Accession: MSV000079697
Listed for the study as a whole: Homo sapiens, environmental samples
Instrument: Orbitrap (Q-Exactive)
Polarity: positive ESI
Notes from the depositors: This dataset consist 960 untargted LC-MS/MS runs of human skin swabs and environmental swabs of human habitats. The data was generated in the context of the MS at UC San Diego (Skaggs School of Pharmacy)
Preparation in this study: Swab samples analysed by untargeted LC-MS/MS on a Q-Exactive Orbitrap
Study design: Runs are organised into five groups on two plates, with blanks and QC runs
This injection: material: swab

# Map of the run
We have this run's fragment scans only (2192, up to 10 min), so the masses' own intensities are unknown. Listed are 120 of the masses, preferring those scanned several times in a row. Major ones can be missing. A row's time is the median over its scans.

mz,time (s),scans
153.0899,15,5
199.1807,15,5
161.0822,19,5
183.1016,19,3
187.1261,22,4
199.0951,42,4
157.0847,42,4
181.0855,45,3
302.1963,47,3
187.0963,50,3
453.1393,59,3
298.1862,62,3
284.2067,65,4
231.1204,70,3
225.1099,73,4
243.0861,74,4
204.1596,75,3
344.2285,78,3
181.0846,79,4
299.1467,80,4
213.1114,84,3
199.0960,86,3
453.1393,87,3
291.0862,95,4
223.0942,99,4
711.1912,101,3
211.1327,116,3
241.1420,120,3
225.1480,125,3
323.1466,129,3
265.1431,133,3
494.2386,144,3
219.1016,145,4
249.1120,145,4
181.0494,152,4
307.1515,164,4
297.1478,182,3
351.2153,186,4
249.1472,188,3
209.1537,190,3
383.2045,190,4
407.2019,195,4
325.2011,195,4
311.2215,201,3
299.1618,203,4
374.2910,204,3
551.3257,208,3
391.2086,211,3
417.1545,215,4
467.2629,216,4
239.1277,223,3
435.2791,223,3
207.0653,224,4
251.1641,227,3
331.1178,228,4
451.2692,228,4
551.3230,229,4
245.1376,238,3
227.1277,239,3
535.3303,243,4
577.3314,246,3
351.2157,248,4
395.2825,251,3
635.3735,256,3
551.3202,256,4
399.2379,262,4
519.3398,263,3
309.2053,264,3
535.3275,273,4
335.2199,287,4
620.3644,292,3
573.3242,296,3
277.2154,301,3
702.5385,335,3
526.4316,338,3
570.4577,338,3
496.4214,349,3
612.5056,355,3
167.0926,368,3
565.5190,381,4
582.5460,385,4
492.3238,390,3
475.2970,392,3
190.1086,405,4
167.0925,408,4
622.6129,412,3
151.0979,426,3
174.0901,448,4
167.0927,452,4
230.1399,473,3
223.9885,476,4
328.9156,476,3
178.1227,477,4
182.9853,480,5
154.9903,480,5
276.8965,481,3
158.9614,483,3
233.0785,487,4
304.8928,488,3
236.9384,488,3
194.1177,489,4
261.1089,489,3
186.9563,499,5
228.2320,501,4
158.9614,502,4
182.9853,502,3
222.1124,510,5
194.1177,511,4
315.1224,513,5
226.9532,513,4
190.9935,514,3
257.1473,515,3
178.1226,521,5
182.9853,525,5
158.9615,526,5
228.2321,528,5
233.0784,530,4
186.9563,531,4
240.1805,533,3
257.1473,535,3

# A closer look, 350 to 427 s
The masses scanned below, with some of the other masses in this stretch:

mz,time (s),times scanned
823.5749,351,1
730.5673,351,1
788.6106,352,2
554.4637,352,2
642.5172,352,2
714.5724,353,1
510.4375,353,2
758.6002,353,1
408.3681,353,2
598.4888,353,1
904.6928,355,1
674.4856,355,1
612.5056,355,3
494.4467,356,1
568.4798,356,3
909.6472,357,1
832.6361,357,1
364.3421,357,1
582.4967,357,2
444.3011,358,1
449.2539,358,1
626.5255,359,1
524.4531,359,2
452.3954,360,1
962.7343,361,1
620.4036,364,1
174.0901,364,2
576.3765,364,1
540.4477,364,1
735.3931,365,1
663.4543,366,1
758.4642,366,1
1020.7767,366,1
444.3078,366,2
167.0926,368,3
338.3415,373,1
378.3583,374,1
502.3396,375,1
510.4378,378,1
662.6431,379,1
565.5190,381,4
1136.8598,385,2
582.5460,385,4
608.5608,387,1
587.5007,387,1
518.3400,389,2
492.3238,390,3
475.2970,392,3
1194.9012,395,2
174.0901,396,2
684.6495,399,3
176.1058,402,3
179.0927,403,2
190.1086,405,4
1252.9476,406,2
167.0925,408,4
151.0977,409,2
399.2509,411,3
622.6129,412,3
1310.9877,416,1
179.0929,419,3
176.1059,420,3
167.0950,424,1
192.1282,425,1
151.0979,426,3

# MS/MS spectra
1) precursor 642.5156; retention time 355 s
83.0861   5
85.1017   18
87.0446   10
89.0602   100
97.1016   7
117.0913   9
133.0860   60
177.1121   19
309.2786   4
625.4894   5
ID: Tentatively CCCCCCCCCCCCCCCOCCOCCOCCOCCOCCOCCOCCOCCOCCO or a related isomer (C33H68O10, [M+NH4]+). (p = 0.52).
Assigned peaks: 625.4894 = C33H69O10+ (NH3 lost) | 309.2786 = C20H37O2+ | 177.1121 = C8H17O4+ | 133.0860 = C6H13O3+ | 117.0913 = C6H13O2+ | 97.1016 = C7H13+ | 89.0602 = C4H9O2+ | 87.0446 = C4H7O2+ | 85.1017 = C6H13+ | 83.0861 = C6H11+

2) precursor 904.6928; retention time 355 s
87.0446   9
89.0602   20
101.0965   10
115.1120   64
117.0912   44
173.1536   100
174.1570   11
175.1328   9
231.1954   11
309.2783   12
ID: Tentative composition C46H98NO15+. (p = 0.66).
Candidates for C46H94O15 [M+NH4]+, with the chance of each: CCCCOCC(C)OCC(C)OCC(C)OCC(C)OCC(C)OCC(C)OCC(C)OCC(C)OCC(C)OCC(C)OCC(C)OCC(C)OCC(C)OCC(C)O, p=0.43 | CCCCOC(C)COC(C)COC(C)COC(C)COC(C)COC(C)COC(C)COC(C)COC(C)COC(C)COC(C)COC(C)COC(C)COC(C)CO, p=0.09 | other, p=0.48
Assigned peaks: 309.2783 = C20H37O2+ | 231.1954 = C13H27O3+ | 175.1328 = C9H19O3+ | 173.1536 = C10H21O2+ | 117.0912 = C6H13O2+ | 115.1120 = C7H15O+ | 101.0965 = C6H13O+ | 89.0602 = C4H9O2+ | 87.0446 = C4H7O2+

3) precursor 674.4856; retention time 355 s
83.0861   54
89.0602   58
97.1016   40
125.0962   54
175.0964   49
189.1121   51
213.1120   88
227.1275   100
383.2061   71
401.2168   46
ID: Tentative composition C36H68NO10+.
Assigned peaks: 401.2168 = C20H33O8+ | 227.1275 = C12H19O4+ | 213.1120 = C11H17O4+ | 189.1121 = C9H17O4+ | 175.0964 = C8H15O4+ | 97.1016 = C7H13+ | 83.0861 = C6H11+

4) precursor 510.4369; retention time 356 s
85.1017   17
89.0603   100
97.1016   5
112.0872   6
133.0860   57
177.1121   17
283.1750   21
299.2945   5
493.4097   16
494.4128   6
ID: Tentatively CCCCCCCCCCCCCCCOCCOCCOCCOCCOCCOCCO or a related isomer (C27H56O7, [M+NH4]+). (p = 0.51). Class: Organooxygen compounds.
Assigned peaks: 493.4097 = C27H57O7+ (NH3 lost) | 283.1750 = C12H27O7+ | 97.1016 = C7H13+ | 85.1017 = C6H13+

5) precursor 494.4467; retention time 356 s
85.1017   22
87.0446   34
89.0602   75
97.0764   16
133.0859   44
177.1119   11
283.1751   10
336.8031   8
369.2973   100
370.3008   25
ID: By mass alone: 133.0859 C6H13O3+, 97.0764 C5H9N2+, 89.0602 C4H9O2+, 87.0446 C4H7O2+, 85.1017 C6H13+. Often a marker: 133.0859 (polyethylene glycol unit), 89.0602 (polyethylene glycol unit); isomers are possible. Formula: undetermined. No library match.

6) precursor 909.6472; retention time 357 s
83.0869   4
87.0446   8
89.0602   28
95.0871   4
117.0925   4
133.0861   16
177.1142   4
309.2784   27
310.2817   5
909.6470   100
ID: C46H94NaO15+; most likely C46H94O15 as [M+Na]+. No structure assigned. This ion alone may not settle the call. (p = 0.82).
Assigned peaks: 909.6470 = precursor | 309.2784 = C20H37O2+ | 133.0861 = C6H13O3+ | 89.0602 = C4H9O2+ | 87.0446 = C4H7O2+

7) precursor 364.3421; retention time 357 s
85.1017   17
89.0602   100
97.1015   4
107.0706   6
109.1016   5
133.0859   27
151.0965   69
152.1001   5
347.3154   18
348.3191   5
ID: Tentatively 2-[2-(2-tetradecoxyethoxy)ethoxy]ethanol, CCCCCCCCCCCCCCOCCOCCOCCO or a related isomer (C20H42O4, [M+NH4]+). (p = 0.61). Class: Organooxygen compounds.
Assigned peaks: 347.3154 = C20H43O4+ (NH3 lost) | 151.0965 = C6H15O4+ | 109.1016 = C8H13+ | 107.0706 = C4H11O3+ | 97.1015 = C7H13+ | 85.1017 = C6H13+

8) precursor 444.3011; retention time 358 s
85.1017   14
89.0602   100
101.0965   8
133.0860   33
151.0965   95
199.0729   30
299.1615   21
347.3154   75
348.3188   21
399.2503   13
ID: Tentative composition C20H46NO7S+. This scan alone may not settle the call. (p = 0.70).
Candidates for C20H42O7S [M+NH4]+, with the chance of each: 2-[2-(2-tetradecoxyethoxy)ethoxy]ethyl hydrogen sulfate, CCCCCCCCCCCCCCOCCOCCOCCOS(=O)(=O)O, p=0.44 | other, p=0.56
Assigned peaks: 347.3154 = C20H43O4+ (H3NO3S lost) | 151.0965 = C6H15O4+ | 133.0860 = C6H13O3+ | 101.0965 = C6H13O+ | 89.0602 = C4H9O2+ | 85.1017 = C6H13+

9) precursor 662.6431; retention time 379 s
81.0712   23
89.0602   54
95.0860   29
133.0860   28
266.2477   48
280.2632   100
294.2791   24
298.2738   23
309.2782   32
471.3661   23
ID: Tentative composition C43H84NO3+. (p = 0.58).
Assigned peaks: 309.2782 = C20H37O2+ | 298.2738 = C18H36NO2+ | 294.2791 = C19H36NO+ | 280.2632 = C18H34NO+ | 266.2477 = C17H32NO+ | 95.0860 = C7H11+

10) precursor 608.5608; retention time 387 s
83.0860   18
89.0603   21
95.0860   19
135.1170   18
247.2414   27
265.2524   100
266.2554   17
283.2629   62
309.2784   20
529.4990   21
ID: Tentative composition C38H74NO4+. (p = 0.86).
Candidates for C38H70O4 [M+NH4]+, with the chance of each: Polyoxyethylene dioleate, CCCCCCCCC=CCCCCCCCC(=O)OCCOC(=O)CCCCCCCC=CCCCCCCCC, p=0.25 | other, p=0.75
Assigned peaks: 529.4990 = C36H65O2+ | 309.2784 = C20H37O2+ | 283.2629 = C18H35O2+ | 265.2524 = C18H33O+ | 247.2414 = C18H31+ | 135.1170 = C10H15+ | 95.0860 = C7H11+ | 83.0860 = C6H11+

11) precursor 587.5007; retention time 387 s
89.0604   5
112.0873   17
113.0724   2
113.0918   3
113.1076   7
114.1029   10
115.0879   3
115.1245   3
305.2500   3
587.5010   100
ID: Composition C36H68NaO4+; not identified further. This ion alone may not settle the call.

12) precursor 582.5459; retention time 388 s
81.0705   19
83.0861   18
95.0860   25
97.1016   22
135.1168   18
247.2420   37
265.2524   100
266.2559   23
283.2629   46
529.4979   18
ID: Tentatively 7-[(Z)-icos-11-enoyl]oxyhexadecanoic acid, CCCCCCCCC=CCCCCCCCCCC(=O)OC(CCCCCCCCC)CCCCCC(=O)O or a related isomer (C36H68O4, [M+NH4]+). (p = 0.51).
Assigned peaks: 529.4979 = C36H65O2+ (2 H2O + NH3 lost) | 283.2629 = C18H35O2+ | 265.2524 = C18H33O+ | 247.2420 = C18H31+ | 135.1168 = C10H15+ | 97.1016 = C7H13+ | 95.0860 = C7H11+ | 83.0861 = C6H11+ | 81.0705 = C6H9+

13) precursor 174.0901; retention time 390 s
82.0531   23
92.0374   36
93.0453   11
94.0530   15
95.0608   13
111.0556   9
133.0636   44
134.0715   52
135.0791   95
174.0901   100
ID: By mass alone: 134.0715 C7H8N3+. Formula: undetermined. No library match.

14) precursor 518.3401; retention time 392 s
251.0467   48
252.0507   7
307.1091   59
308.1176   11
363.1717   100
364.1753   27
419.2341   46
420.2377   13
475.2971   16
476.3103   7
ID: Tentative composition C30H49NO4P+. (p = 0.70).
Assigned peaks: 475.2971 = C28H44O4P+ (C2H5N lost) | 419.2341 = C24H36O4P+ (C6H13N lost) | 363.1717 = C20H28O4P+ (C10H21N lost) | 308.1176 = C16H21O4P+• | 307.1091 = C16H20O4P+ | 251.0467 = C12H12O4P+

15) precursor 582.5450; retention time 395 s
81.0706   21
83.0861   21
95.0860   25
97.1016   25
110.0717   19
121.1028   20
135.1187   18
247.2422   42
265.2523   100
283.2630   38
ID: Tentatively 7-[(Z)-icos-11-enoyl]oxyhexadecanoic acid, CCCCCCCCC=CCCCCCCCCCC(=O)OC(CCCCCCCCC)CCCCCC(=O)O or a related isomer (C36H68O4, [M+NH4]+). (p = 0.51). Class: Fatty Acyls.
Assigned peaks: 283.2630 = C18H35O2+ | 265.2523 = C18H33O+ | 247.2422 = C18H31+ | 97.1016 = C7H13+ | 95.0860 = C7H11+ | 83.0861 = C6H11+ | 81.0706 = C6H9+

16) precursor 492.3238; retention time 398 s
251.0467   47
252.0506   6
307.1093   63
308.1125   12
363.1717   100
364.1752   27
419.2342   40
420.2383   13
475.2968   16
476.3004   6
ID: Tentatively bis(2,4-ditert-butylphenyl) hydrogen phosphate, CC(C)(C)c1ccc(OP(=O)(O)Oc2ccc(C(C)(C)C)cc2C(C)(C)C)c(C(C)(C)C)c1 (C28H43O4P, [M+NH4]+). (p = 0.64).
Candidates for C28H43O4P [M+NH4]+, with the chance of each: bis(2,4-ditert-butylphenyl) hydrogen phosphate, CC(C)(C)c1ccc(OP(=O)(O)Oc2ccc(C(C)(C)C)cc2C(C)(C)C)c(C(C)(C)C)c1, p=0.64 | bis(2,6-ditert-butylphenyl) hydrogen phosphate, CC(C)(C)c1cccc(C(C)(C)C)c1OP(=O)(O)Oc1c(C(C)(C)C)cccc1C(C)(C)C, p=0.04 | bis(3,5-ditert-butylphenyl) hydrogen phosphate, CC(C)(C)c1cc(OP(=O)(O)Oc2cc(C(C)(C)C)cc(C(C)(C)C)c2)cc(C(C)(C)C)c1, p=0.03 | other, p=0.29
Assigned peaks: 475.2968 = C28H44O4P+ (NH3 lost) | 419.2342 = C24H36O4P+ (C4H11N lost) | 363.1717 = C20H28O4P+ (C8H19N lost) | 307.1093 = C16H20O4P+ (C12H27N lost) | 251.0467 = C12H12O4P+

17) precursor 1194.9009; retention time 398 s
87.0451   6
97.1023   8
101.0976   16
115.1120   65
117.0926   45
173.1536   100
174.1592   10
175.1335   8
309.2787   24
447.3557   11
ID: By mass alone: 173.1536 C10H21O2+, 115.1120 C7H15O+. Formula: undetermined. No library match.

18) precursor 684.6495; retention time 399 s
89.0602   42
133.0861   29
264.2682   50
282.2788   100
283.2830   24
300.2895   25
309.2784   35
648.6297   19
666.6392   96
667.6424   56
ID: C42H86NO5+; most likely C42H85NO5 as [M+H]+. No structure assigned. (p = 0.91).
Assigned peaks: 666.6392 = C42H84NO4+ (H2O lost) | 648.6297 = C42H82NO3+ (2 H2O lost) | 309.2784 = C20H37O2+ | 300.2895 = C18H38NO2+ | 282.2788 = C18H36NO+ | 264.2682 = C18H34N+

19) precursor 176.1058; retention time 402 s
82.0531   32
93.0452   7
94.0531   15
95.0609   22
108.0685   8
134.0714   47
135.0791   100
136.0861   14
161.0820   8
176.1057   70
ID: By mass alone: 134.0714 C7H8N3+. Formula: undetermined. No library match.

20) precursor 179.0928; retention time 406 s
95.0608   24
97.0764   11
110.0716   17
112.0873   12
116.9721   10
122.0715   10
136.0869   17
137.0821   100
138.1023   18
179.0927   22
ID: C8H11N4O+; most likely C8H10N4O as [M+H]+. No structure assigned. (p = 0.84).
Assigned peaks: 179.0927 = precursor | 137.0821 = C6H9N4+ (C2H2O lost) | 136.0869 = C7H10N3+ (HNCO lost) | 122.0715 = C6H8N3+ (C2H3NO lost) | 112.0873 = C5H10N3+ (C3HNO lost) | 110.0716 = C5H8N3+ (C3H3NO lost) | 97.0764 = C5H9N2+ (C3H2N2O lost) | 95.0608 = C5H7N2+ (C3H4N2O lost)

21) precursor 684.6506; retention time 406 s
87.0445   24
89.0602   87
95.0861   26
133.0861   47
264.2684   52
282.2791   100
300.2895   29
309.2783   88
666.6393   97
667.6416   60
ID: Likely the lipid Cer 42:0;O4 (C42H85NO5, [M+H]+). (p = 0.82).
Assigned peaks: 666.6393 = C42H84NO4+ (H2O lost) | 309.2783 = C20H37O2+ | 300.2895 = C18H38NO2+ | 282.2791 = C18H36NO+ | 264.2684 = C18H34N+ | 95.0861 = C7H11+ | 87.0445 = C4H7O2+

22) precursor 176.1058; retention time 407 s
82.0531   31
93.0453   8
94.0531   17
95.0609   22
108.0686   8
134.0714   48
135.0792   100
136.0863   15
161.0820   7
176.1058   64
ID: By mass alone: 136.0863 C7H10N3+, 134.0714 C7H8N3+. Formula: undetermined. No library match.

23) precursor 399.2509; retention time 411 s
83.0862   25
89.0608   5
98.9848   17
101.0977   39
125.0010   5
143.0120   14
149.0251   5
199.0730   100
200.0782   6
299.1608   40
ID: Likely Tri(butoxyethyl)phosphate, CCCCOCCOP(=O)(OCCOCCCC)OCCOCCCC (C18H39O7P, [M+H]+). This scan alone may not settle the call. (p = 0.85).
Candidates for C18H39O7P [M+H]+, with the chance of each: Tri(butoxyethyl)phosphate, CCCCOCCOP(=O)(OCCOCCCC)OCCOCCCC, p=0.85 | other, p=0.15
Assigned peaks: 299.1608 = C12H28O6P+ (piece *OP(=O)(OCCOCCCC)OCCOCCCC) | 199.0730 = C6H16O5P+ | 98.9848 = H4O4P+ | 83.0862 = C6H11+

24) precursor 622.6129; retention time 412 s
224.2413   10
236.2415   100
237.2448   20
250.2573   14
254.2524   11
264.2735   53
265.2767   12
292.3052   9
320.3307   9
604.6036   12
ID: Composition C40H80NO3+; not identified further. This scan alone may not settle the call. Some main peaks are unassigned, so the spectrum may be mixed.

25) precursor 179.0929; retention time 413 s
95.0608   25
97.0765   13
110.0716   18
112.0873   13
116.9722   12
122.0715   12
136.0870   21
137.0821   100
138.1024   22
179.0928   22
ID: C8H11N4O+; most likely C8H10N4O as [M+H]+. No structure assigned. (p = 0.83).
Assigned peaks: 179.0928 = precursor | 137.0821 = C6H9N4+ (C2H2O lost) | 136.0870 = C7H10N3+ (HNCO lost) | 122.0715 = C6H8N3+ (C2H3NO lost) | 112.0873 = C5H10N3+ (C3HNO lost) | 110.0716 = C5H8N3+ (C3H3NO lost) | 97.0765 = C5H9N2+ (C3H2N2O lost) | 95.0608 = C5H7N2+ (C3H4N2O lost)

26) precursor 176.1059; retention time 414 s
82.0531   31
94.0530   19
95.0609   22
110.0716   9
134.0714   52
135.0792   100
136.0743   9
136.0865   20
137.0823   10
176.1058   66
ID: By mass alone: 137.0823 C6H9N4+, 136.0865 C7H10N3+, 134.0714 C7H8N3+, 110.0716 C5H8N3+. Formula: undetermined. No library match.

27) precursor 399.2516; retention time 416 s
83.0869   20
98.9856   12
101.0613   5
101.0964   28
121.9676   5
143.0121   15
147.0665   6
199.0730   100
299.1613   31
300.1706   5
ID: Likely Tri(butoxyethyl)phosphate, CCCCOCCOP(=O)(OCCOCCCC)OCCOCCCC (C18H39O7P, [M+H]+). (p = 0.88). Class: Organic phosphoric acids and derivatives.
Candidates for C18H39O7P [M+H]+, with the chance of each: Tri(butoxyethyl)phosphate, CCCCOCCOP(=O)(OCCOCCCC)OCCOCCCC, p=0.88 | other, p=0.12
Assigned peaks: 299.1613 = C12H28O6P+ (piece *OP(=O)(OCCOCCCC)OCCOCCCC) | 199.0730 = C6H16O5P+ | 101.0964 = C6H13O+ (piece *CCOCCCC)

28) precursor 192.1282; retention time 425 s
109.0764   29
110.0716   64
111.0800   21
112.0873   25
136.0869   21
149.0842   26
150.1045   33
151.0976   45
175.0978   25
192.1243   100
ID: Formula: undetermined. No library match.

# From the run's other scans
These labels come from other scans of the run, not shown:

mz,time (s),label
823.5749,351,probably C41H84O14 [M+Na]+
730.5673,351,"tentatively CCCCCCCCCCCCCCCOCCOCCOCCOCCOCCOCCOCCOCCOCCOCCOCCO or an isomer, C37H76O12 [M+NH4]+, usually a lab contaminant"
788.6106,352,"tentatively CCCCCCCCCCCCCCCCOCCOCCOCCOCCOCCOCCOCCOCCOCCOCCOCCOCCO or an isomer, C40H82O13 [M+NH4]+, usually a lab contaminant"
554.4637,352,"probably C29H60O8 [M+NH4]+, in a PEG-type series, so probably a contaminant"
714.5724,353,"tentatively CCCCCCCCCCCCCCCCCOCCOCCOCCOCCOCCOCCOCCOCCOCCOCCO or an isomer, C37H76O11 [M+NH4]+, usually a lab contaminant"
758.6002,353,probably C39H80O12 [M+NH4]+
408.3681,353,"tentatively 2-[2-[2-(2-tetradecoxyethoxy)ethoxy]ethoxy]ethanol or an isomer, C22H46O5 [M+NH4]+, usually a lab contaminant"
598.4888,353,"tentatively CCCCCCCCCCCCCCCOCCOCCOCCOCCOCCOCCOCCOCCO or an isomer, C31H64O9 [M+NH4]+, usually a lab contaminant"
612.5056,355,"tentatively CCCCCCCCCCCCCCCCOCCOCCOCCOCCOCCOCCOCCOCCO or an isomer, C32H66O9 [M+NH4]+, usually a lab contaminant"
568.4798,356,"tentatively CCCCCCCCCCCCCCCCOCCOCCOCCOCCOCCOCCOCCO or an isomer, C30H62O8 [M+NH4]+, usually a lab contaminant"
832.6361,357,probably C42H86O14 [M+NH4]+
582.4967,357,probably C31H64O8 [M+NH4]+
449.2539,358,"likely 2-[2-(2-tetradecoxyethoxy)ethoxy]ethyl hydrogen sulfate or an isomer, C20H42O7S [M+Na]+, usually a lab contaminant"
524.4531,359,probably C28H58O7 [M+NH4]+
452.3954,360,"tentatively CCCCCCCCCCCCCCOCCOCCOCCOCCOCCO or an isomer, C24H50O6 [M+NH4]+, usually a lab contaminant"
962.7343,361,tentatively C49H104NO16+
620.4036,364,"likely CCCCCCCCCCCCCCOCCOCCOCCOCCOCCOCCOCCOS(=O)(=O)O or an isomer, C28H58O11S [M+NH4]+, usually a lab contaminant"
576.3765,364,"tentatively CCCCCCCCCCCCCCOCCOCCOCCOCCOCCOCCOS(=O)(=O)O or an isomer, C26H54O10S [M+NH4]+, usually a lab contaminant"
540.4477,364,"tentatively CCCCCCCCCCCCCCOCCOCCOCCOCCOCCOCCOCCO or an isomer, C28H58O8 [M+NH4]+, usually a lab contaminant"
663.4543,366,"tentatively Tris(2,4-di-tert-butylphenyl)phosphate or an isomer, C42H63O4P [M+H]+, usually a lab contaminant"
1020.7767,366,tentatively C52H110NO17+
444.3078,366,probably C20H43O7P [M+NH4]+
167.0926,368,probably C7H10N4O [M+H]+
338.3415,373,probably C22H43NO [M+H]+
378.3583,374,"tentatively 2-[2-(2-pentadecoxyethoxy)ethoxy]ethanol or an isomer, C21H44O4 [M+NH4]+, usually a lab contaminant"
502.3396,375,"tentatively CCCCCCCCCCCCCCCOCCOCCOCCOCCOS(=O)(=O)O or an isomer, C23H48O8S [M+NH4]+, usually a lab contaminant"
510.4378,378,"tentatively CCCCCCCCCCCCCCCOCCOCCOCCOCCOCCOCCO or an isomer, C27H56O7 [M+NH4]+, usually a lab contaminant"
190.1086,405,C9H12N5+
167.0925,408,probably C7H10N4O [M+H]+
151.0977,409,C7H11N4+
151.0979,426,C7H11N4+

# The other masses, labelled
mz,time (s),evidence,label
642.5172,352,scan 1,"tentatively CCCCCCCCCCCCCCCOCCOCCOCCOCCOCCOCCOCCOCCOCCO or an isomer, C33H68O10 [M+NH4]+, usually a lab contaminant"
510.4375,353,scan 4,"tentatively CCCCCCCCCCCCCCCOCCOCCOCCOCCOCCOCCO or an isomer, C27H56O7 [M+NH4]+, usually a lab contaminant"
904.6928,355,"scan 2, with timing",probably [M+NH4]+ of the molecule that gives 909.6472 (C46H94O15)
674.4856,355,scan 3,tentatively C36H68NO10+
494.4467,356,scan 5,not assigned
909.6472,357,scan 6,probably C46H94O15 [M+Na]+
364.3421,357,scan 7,"tentatively 2-[2-(2-tetradecoxyethoxy)ethoxy]ethanol or an isomer, C20H42O4 [M+NH4]+, usually a lab contaminant"
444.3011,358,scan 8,tentatively C20H46NO7S+
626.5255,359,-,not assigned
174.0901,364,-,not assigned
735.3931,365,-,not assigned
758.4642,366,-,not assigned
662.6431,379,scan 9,tentatively C43H84NO3+
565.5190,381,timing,probably [M+H]+ of the molecule that gives 582.5460 (tentatively 7-[(Z)-icos-11-enoyl]oxyhexadecanoic acid or an isomer)
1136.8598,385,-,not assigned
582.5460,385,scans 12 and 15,"tentatively 7-[(Z)-icos-11-enoyl]oxyhexadecanoic acid or an isomer, C36H68O4 [M+NH4]+"
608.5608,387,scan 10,tentatively C38H74NO4+
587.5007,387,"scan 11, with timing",probably [M+Na]+ of the molecule that gives 582.5460 (tentatively 7-[(Z)-icos-11-enoyl]oxyhexadecanoic acid or an isomer)
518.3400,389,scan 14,tentatively C30H49NO4P+
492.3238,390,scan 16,"tentatively bis(2,4-ditert-butylphenyl) hydrogen phosphate, C28H43O4P [M+NH4]+, usually a lab contaminant"
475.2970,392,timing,"probably [M+H]+ of the molecule that gives 492.3238 (C28H43O4P), usually a lab contaminant"
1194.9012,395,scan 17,not assigned
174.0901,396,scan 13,not assigned
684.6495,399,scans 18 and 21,"likely Cer 42:0;O4, C42H85NO5 [M+H]+"
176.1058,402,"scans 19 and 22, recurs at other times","not assigned (perhaps background, or a peak's tail)"
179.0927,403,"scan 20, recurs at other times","probably C8H10N4O [M+H]+ (perhaps background, or a peak's tail)"
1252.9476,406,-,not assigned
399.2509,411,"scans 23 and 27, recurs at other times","likely Tri(butoxyethyl)phosphate, C18H39O7P [M+H]+, usually a lab contaminant (perhaps background, or a peak's tail)"
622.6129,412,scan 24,probably C40H80NO3+ (the spectrum may be mixed)
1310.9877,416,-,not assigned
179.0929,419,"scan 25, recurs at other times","probably C8H10N4O [M+H]+ (perhaps background, or a peak's tail)"
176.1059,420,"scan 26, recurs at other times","not assigned (perhaps background, or a peak's tail)"
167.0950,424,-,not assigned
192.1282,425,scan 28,not assigned

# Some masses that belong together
- At 357 s, 2 masses probably come from one molecule, C46H94O15: 909.6472 [M+Na]+ and 904.6928 [M+NH4]+.
- At 385 s, 3 masses probably come from one molecule, tentatively 7-[(Z)-icos-11-enoyl]oxyhexadecanoic acid or an isomer (C36H68O4): 582.5460 [M+NH4]+, 565.5190 [M+H]+ and 587.5007 [M+Na]+.
- At 390 s, 2 masses probably come from one molecule, tentatively bis(2,4-ditert-butylphenyl) hydrogen phosphate (C28H43O4P), usually a lab contaminant: 492.3238 [M+NH4]+ and 475.2970 [M+H]+.